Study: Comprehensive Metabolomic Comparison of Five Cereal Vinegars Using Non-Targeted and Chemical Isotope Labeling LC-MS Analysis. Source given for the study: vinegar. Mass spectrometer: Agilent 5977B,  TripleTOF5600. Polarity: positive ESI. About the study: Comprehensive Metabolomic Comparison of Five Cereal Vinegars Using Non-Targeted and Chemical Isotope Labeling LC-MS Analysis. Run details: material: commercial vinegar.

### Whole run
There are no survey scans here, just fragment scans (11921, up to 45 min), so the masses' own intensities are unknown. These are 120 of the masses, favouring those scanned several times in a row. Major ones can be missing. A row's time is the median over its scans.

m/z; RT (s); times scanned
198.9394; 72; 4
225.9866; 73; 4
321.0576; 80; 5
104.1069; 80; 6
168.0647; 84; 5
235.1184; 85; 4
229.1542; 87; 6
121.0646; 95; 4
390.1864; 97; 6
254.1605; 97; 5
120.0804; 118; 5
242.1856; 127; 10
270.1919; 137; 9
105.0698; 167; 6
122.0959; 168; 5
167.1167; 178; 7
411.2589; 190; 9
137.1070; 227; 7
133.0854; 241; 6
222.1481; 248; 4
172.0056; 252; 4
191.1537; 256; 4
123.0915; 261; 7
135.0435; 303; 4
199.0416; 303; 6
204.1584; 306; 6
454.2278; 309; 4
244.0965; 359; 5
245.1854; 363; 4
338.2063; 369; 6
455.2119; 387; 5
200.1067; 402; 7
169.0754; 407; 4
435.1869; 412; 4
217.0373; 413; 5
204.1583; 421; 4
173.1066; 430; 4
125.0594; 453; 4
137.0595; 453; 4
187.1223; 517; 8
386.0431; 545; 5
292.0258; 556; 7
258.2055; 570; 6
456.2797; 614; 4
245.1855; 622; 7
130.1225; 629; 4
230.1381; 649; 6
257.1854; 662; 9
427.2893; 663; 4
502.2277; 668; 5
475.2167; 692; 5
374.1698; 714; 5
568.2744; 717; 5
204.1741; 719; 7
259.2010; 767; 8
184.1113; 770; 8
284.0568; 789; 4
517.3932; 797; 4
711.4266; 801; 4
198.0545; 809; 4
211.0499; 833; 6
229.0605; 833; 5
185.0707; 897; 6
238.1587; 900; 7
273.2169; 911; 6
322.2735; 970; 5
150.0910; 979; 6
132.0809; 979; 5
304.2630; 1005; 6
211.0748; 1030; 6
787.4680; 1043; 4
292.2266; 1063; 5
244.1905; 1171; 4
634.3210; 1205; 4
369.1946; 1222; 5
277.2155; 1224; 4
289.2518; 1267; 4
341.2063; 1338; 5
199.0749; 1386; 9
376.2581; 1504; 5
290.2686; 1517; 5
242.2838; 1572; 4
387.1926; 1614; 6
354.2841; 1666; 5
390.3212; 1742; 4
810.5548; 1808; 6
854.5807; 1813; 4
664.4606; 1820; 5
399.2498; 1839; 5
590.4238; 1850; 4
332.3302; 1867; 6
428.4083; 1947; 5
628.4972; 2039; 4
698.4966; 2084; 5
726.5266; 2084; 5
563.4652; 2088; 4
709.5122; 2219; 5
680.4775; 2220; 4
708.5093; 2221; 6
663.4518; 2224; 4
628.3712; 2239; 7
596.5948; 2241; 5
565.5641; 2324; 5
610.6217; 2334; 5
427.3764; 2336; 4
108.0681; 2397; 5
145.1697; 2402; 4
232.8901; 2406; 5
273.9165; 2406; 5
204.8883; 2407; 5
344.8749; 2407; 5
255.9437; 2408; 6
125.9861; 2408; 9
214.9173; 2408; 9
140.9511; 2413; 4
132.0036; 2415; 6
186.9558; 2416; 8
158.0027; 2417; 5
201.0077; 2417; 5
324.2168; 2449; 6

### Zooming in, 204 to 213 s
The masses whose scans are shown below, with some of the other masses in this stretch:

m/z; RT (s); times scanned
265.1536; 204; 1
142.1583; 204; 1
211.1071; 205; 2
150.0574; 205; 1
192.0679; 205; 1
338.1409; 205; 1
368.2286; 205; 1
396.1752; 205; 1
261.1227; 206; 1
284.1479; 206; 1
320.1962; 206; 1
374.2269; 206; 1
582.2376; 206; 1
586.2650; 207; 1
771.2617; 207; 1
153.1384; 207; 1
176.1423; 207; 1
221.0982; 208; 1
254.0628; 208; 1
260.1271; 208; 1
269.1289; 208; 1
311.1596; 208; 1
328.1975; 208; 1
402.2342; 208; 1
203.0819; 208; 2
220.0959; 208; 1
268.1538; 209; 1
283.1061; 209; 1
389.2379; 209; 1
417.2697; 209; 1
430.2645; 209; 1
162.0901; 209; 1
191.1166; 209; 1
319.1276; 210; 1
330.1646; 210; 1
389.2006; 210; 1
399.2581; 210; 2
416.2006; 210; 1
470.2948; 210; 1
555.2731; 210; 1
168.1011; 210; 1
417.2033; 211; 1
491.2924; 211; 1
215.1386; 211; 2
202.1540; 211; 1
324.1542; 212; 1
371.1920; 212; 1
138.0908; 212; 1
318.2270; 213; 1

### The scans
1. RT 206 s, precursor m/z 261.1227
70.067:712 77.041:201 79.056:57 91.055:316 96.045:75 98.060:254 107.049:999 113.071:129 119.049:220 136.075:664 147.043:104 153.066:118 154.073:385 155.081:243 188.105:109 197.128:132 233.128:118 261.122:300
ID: Level 2: cyclo(tyrosyl-prolyl) | C14H16N2O3 | [M+H]+ | c1cc(O)ccc1CC1N=C(O)C2CCCN2C1=O Regioisomers cannot be ruled out by MS2.
Annotated peaks: m/z 261.122 precursor; m/z 233.128 C13H17N2O2+ (loss of CO); m/z 155.081 C7H11N2O2+ (*C1N=C(O)C2CCCN2C1=O); m/z 154.073 C7H10N2O2+•; m/z 153.066 C7H9N2O2+ (*C1N=C(O)C2CCCN2C1=O); m/z 136.075 C8H10NO+ tyrosine immonium; m/z 119.049 C8H7O+; m/z 113.071 C5H9N2O+; m/z 107.049 C7H7O+ hydroxybenzyl; m/z 98.060 C5H8NO+; m/z 96.045 C5H6NO+; m/z 91.055 C7H7+ benzyl/tropylium

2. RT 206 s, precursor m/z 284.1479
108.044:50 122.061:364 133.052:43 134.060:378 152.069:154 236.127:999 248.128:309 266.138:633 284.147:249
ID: Ion C14H22NO5+, likely [M+H]+ of C14H21NO5; structure open.
Annotated peaks: m/z 284.147 precursor; m/z 266.138 C14H20NO4+ (loss of H2O); m/z 248.128 C14H18NO3+ (loss of 2 H2O); m/z 236.127 C13H18NO3+ (loss of CH4O2); m/z 134.060 C8H8NO+; m/z 122.061 C7H8NO+; m/z 108.044 C6H6NO+

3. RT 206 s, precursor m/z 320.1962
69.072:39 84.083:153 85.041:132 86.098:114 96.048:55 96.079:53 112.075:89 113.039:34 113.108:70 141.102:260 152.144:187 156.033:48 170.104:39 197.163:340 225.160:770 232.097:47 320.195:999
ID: Ion formula C17H26N3O3+; adduct and structure open.
Annotated peaks: m/z 320.195 precursor; m/z 232.097 C13H14NO3+ (loss of C4H12N2); m/z 225.160 C12H21N2O2+ (loss of C5H5NO); m/z 152.144 C10H18N+; m/z 141.102 C7H13N2O+; m/z 113.108 C6H13N2+; m/z 113.039 C9H5+; m/z 112.075 C6H10NO+

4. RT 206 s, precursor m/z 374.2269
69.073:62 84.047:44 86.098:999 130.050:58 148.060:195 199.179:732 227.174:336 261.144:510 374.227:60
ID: Tentatively Ile-Ile-Glu, CCC(C)C(N)C(=O)NC(C(=O)NC(CCC(=O)O)C(=O)O)C(C)CC or a related isomer (C17H31N3O6, [M+H]+).
Candidates for C17H31N3O6 [M+H]+, with the chance of each: Ile-Ile-Glu, CCC(C)C(N)C(=O)NC(C(=O)NC(CCC(=O)O)C(=O)O)C(C)CC 0.08; Leu-Leu-Glu, CC(C)CC(N)C(=O)NC(CC(C)C)C(=O)NC(CCC(=O)O)C(=O)O 0.08; Ile-Leu-Glu, CCC(C)C(N)C(=O)NC(CC(C)C)C(=O)NC(CCC(=O)O)C(=O)O 0.07; Leu-Ile-Glu, CCC(C)C(NC(=O)C(N)CC(C)C)C(=O)NC(CCC(=O)O)C(=O)O 0.05; other 0.72
Annotated peaks: m/z 374.227 precursor; m/z 261.144 C11H21N2O5+; m/z 227.174 C12H23N2O2+; m/z 199.179 C11H23N2O+; m/z 148.060 C5H10NO4+; m/z 130.050 C5H8NO3+; m/z 86.098 C5H12N+

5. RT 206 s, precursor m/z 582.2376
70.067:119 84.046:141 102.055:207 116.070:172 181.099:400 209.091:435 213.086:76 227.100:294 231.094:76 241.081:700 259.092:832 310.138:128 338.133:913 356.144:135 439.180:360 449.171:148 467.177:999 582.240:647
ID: Small ions: 116.070 C5H10NO2+, 102.055 C4H8NO2+, 84.046 C4H6NO+. No confident formula. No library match.

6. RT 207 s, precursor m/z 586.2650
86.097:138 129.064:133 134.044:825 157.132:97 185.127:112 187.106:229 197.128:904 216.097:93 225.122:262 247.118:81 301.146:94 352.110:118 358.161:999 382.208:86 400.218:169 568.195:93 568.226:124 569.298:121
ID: Small ions: 86.097 C5H12N+. No confident formula. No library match.

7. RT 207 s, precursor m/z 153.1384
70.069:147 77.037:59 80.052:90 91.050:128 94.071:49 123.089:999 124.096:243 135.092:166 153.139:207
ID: Best ion formula, uncertain: C9H17N2+. Another ion of the same compound would help confirm this. Much of the strong signal is not assigned to this ion.

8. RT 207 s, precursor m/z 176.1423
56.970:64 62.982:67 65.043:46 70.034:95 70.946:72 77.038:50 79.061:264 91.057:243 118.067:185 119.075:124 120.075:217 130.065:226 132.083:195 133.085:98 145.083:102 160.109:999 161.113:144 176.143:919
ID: Best ion formula, uncertain: C12H18N+. Much of the strong signal is not assigned to this ion.

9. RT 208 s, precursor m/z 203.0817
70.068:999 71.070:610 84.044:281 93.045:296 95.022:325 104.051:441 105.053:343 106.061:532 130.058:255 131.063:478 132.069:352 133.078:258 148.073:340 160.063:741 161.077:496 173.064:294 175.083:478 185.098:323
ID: Small ions: 104.051 C7H6N+, 84.044 C4H6NO+. No confident formula. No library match.

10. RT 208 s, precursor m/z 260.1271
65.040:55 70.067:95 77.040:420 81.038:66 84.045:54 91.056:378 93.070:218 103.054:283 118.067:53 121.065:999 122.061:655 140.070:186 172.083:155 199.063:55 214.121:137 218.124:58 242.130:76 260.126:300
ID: Ion C15H18NO3+, likely [M+H]+ of C15H17NO3; structure open.
Candidates for C15H17NO3 [M+H]+, with the chance of each: C=CC1(O)CC(NCCc2ccc(O)cc2)=CC1=O 0.16; other 0.84
Annotated peaks: m/z 260.126 precursor; m/z 214.121 C14H16NO+ (loss of CH2O2); m/z 140.070 C7H10NO2+; m/z 122.061 C7H8NO+; m/z 121.065 C8H9O+; m/z 103.054 C8H7+; m/z 93.070 C7H9+; m/z 84.045 C4H6NO+

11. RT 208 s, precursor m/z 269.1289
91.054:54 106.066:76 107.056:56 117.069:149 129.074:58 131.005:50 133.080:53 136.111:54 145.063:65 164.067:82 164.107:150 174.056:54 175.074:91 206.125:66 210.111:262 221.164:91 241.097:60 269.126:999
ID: Small ions: 91.054 C7H7+. No confident formula. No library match.

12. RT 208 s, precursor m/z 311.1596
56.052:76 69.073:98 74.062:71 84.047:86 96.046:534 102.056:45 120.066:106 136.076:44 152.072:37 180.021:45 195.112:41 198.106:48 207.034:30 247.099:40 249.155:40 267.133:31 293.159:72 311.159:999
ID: Best ion formula, uncertain: C15H23N2O5+.
Annotated peaks: m/z 311.159 precursor; m/z 267.133 C13H19N2O4+ (loss of C2H4O); m/z 195.112 C10H15N2O2+; m/z 136.076 C8H10NO+; m/z 120.066 C4H10NO3+; m/z 102.056 C4H8NO2+; m/z 96.046 C5H6NO+

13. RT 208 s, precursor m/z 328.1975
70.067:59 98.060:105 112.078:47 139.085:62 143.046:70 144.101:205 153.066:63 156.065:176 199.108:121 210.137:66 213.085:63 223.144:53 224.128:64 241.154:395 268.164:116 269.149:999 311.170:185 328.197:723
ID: Ion C14H26N5O4+, likely [M+H]+ of C14H25N5O4; structure open. Likely class: Carboxylic acids and derivatives.
Annotated peaks: m/z 328.197 precursor; m/z 311.170 C14H23N4O4+ (loss of NH3); m/z 269.149 C13H21N2O4+ (loss of CH5N3); m/z 268.164 C13H22N3O3+ (loss of CH4N2O); m/z 241.154 C12H21N2O3+ (loss of C2H5N3O); m/z 224.128 C12H18NO3+; m/z 223.144 C12H19N2O2+; m/z 199.108 C9H15N2O3+; m/z 156.065 C7H10NO3+; m/z 153.066 C7H9N2O2+; m/z 144.101 C7H14NO2+; m/z 143.046 C5H7N2O3+; m/z 98.060 C5H8NO+

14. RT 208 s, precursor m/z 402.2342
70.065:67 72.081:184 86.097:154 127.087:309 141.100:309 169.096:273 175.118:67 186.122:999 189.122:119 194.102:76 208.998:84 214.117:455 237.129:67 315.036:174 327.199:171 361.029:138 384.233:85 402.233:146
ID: Best ion formula, uncertain: C17H32N5O6+. The call may need more than this one scan.

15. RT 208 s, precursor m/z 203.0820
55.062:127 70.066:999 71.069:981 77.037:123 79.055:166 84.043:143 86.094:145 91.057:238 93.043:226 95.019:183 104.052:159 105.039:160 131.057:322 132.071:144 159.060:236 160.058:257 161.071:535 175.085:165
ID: Best ion formula, uncertain: C11H11N2O2+. This scan alone may not settle the call. Much of the strong signal is not assigned to this ion.

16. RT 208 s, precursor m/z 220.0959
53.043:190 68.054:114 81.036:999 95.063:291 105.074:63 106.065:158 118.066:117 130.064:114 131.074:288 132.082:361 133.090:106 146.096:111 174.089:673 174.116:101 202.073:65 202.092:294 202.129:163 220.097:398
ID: Ion formula C12H14NO3+; adduct and structure open. This scan alone may not settle the call.

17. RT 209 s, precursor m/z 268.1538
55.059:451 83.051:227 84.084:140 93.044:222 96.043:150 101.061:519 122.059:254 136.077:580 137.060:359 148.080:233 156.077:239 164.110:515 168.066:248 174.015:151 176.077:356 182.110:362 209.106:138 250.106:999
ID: Ion C14H22NO4+, likely [M+H]+ of C14H21NO4; structure open.

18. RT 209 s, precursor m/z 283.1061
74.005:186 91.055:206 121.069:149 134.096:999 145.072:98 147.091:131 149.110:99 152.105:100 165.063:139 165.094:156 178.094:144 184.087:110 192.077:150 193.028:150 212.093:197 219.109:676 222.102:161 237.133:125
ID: Small ions: 147.091 C9H11N2+, 91.055 C7H7+. No confident formula. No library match.

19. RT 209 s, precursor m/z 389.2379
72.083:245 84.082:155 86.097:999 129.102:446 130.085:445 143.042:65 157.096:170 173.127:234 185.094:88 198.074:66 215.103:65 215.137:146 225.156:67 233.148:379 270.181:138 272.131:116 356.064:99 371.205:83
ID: Ion C17H33N4O6+, likely [M+H]+ of C17H32N4O6; structure open.
Annotated peaks: m/z 270.181 C13H24N3O3+; m/z 233.148 C10H21N2O4+; m/z 225.156 C7H21N4O4+; m/z 215.103 C9H15N2O4+; m/z 157.096 C7H13N2O2+; m/z 129.102 C6H13N2O+; m/z 86.097 C5H12N+

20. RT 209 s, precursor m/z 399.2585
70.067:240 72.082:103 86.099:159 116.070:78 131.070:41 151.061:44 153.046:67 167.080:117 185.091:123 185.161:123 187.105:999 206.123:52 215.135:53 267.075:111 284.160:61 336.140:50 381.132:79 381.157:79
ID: Ion C19H35N4O5+, likely [M+H]+ of C19H34N4O5; structure open.

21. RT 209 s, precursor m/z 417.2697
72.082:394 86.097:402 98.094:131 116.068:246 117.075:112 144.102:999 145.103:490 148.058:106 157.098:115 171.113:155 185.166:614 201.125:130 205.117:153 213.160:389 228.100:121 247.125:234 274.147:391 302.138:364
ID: Ion C19H37N4O6+, likely [M+H]+ of C19H36N4O6; structure open.
Annotated peaks: m/z 213.160 C11H21N2O2+; m/z 205.117 C8H17N2O4+; m/z 201.125 C12H15N3+•; m/z 185.166 C10H21N2O+; m/z 171.113 C8H15N2O2+; m/z 157.098 C7H13N2O2+; m/z 144.102 C7H14NO2+; m/z 86.097 C5H12N+; m/z 72.082 C4H10N+

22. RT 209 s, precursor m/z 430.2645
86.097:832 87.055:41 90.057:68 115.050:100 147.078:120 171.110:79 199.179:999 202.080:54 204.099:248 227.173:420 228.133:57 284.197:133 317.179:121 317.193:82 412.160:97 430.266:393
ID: Ion C19H36N5O6+, likely [M+H]+ of C19H35N5O6; structure open.
Annotated peaks: m/z 430.266 precursor; m/z 284.197 C14H26N3O3+; m/z 115.050 C4H7N2O2+; m/z 87.055 C3H7N2O+; m/z 86.097 C5H12N+

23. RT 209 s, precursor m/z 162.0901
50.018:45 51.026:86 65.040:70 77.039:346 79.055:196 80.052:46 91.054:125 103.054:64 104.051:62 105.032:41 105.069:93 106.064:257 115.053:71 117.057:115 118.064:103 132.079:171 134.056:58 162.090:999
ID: Small ions: 103.054 C8H7+, 91.054 C7H7+, 79.055 C6H7+, 65.040 C5H5+. No confident formula. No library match.

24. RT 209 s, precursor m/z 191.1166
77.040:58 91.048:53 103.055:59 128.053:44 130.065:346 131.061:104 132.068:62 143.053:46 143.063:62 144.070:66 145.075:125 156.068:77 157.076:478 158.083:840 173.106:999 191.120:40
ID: Ion C11H15N2O+, likely [M+H]+ of C11H14N2O; structure open.
Annotated peaks: m/z 191.120 precursor; m/z 173.106 C11H13N2+ (loss of H2O); m/z 158.083 C10H10N2+•; m/z 157.076 C10H9N2+; m/z 131.061 C8H7N2+ (loss of C3H8O); m/z 130.065 C9H8N+ (loss of C2H7NO); m/z 103.055 C8H7+ (loss of C3H8N2O)

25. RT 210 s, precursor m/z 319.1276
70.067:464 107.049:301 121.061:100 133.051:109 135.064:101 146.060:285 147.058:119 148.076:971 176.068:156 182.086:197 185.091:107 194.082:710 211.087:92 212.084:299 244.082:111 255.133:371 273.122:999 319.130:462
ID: Ion C16H19N2O5+, likely [M+H]+ of C16H18N2O5; structure open.
Annotated peaks: m/z 319.130 precursor; m/z 273.122 C15H17N2O3+ (loss of CH2O2); m/z 212.084 C14H12O2+•; m/z 211.087 C13H11N2O+; m/z 194.082 C10H12NO3+; m/z 148.076 C9H10NO+; m/z 146.060 C9H8NO+; m/z 121.061 C3H9N2O3+; m/z 107.049 C7H7O+

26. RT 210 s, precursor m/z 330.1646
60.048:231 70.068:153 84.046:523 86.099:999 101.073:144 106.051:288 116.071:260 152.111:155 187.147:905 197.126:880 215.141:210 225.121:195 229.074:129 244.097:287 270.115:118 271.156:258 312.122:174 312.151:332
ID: Best ion formula, uncertain: C14H24N3O6+.

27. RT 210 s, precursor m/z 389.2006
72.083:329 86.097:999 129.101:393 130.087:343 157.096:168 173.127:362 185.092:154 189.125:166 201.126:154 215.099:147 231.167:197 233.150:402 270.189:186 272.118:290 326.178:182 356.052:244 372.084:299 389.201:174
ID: Best ion formula, uncertain: C16H29N4O7+. Another ion of the same compound would help confirm this.
Annotated peaks: m/z 389.201 precursor; m/z 233.150 C10H21N2O4+; m/z 215.099 C4H15N4O6+; m/z 201.126 C12H15N3+•; m/z 189.125 C8H17N2O3+; m/z 185.092 C8H13N2O3+; m/z 157.096 C7H13N2O2+; m/z 130.087 C6H12NO2+; m/z 129.101 C6H13N2O+; m/z 86.097 C5H12N+

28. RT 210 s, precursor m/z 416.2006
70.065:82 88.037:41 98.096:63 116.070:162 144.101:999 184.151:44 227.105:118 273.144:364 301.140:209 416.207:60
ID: Best ion formula, uncertain: C18H30N3O8+.
Annotated peaks: m/z 416.207 precursor; m/z 301.140 C13H21N2O6+; m/z 273.144 C12H21N2O5+; m/z 227.105 C13H13N3O+•; m/z 144.101 C7H14NO2+; m/z 116.070 C5H10NO2+; m/z 98.096 C6H12N+; m/z 70.065 C4H8N+

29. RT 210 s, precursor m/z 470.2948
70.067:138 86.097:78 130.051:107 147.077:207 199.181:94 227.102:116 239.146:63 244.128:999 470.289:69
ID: Ion C22H40N5O6+, likely [M+H]+ of C22H39N5O6; structure open.
Annotated peaks: m/z 244.128 C10H18N3O4+; m/z 227.102 C10H15N2O4+; m/z 199.181 C11H23N2O+; m/z 147.077 C5H11N2O3+; m/z 130.051 C5H8NO3+; m/z 86.097 C5H12N+

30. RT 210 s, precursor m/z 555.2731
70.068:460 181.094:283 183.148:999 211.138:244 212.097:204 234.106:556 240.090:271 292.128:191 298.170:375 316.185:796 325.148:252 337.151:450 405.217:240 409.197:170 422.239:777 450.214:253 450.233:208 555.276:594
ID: No confident formula. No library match.

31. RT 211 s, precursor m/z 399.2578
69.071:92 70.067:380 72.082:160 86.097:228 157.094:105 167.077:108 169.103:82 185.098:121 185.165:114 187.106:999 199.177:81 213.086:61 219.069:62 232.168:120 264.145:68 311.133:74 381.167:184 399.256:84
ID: Ion formula C19H35N4O5+; adduct and structure open. This scan alone may not settle the call.

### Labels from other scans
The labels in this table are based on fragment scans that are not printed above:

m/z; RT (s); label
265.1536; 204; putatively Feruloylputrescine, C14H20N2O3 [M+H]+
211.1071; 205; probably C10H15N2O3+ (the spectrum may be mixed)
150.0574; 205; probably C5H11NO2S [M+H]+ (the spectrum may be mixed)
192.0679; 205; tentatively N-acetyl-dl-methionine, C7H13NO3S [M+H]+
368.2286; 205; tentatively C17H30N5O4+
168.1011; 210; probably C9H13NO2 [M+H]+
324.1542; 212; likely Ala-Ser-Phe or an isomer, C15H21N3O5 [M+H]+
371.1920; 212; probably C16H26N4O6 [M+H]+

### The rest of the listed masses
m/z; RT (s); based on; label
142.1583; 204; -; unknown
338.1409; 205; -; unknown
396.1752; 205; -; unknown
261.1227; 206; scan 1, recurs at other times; putatively cyclo(tyrosyl-prolyl), C14H16N2O3 [M+H]+ (perhaps background, or a peak's tail)
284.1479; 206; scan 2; probably C14H21NO5 [M+H]+
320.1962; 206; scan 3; C17H26N3O3+
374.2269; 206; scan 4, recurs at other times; tentatively Ile-Ile-Glu or an isomer, C17H31N3O6 [M+H]+ (perhaps background, or a peak's tail)
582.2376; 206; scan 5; unknown
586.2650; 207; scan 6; unknown
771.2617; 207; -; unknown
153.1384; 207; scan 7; tentatively C9H17N2+ (the spectrum may be mixed)
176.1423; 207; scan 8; tentatively C12H18N+ (the spectrum may be mixed)
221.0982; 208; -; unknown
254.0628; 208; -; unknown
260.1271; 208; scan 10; probably C15H17NO3 [M+H]+
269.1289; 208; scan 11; unknown
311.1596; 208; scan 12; tentatively C15H23N2O5+
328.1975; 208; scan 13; probably C14H25N5O4 [M+H]+
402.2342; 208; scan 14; tentatively C17H32N5O6+
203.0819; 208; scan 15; tentatively C11H11N2O2+ (the spectrum may be mixed)
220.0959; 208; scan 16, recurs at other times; probably C12H14NO3+ (perhaps background, or a peak's tail)
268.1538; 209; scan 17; probably C14H21NO4 [M+H]+
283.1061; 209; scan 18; unknown
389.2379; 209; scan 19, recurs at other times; probably C17H32N4O6 [M+H]+ (perhaps background, or a peak's tail)
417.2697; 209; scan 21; probably C19H36N4O6 [M+H]+
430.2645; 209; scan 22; probably C19H35N5O6 [M+H]+
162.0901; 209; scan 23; unknown
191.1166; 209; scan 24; probably C11H14N2O [M+H]+
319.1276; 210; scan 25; probably C16H18N2O5 [M+H]+
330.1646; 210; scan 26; tentatively C14H24N3O6+
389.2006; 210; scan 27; tentatively C16H29N4O7+
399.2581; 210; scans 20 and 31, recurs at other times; probably C19H34N4O5 [M+H]+ (perhaps background, or a peak's tail)
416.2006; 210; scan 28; tentatively C18H30N3O8+
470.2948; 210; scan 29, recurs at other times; probably C22H39N5O6 [M+H]+ (perhaps background, or a peak's tail)
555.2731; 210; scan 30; unknown
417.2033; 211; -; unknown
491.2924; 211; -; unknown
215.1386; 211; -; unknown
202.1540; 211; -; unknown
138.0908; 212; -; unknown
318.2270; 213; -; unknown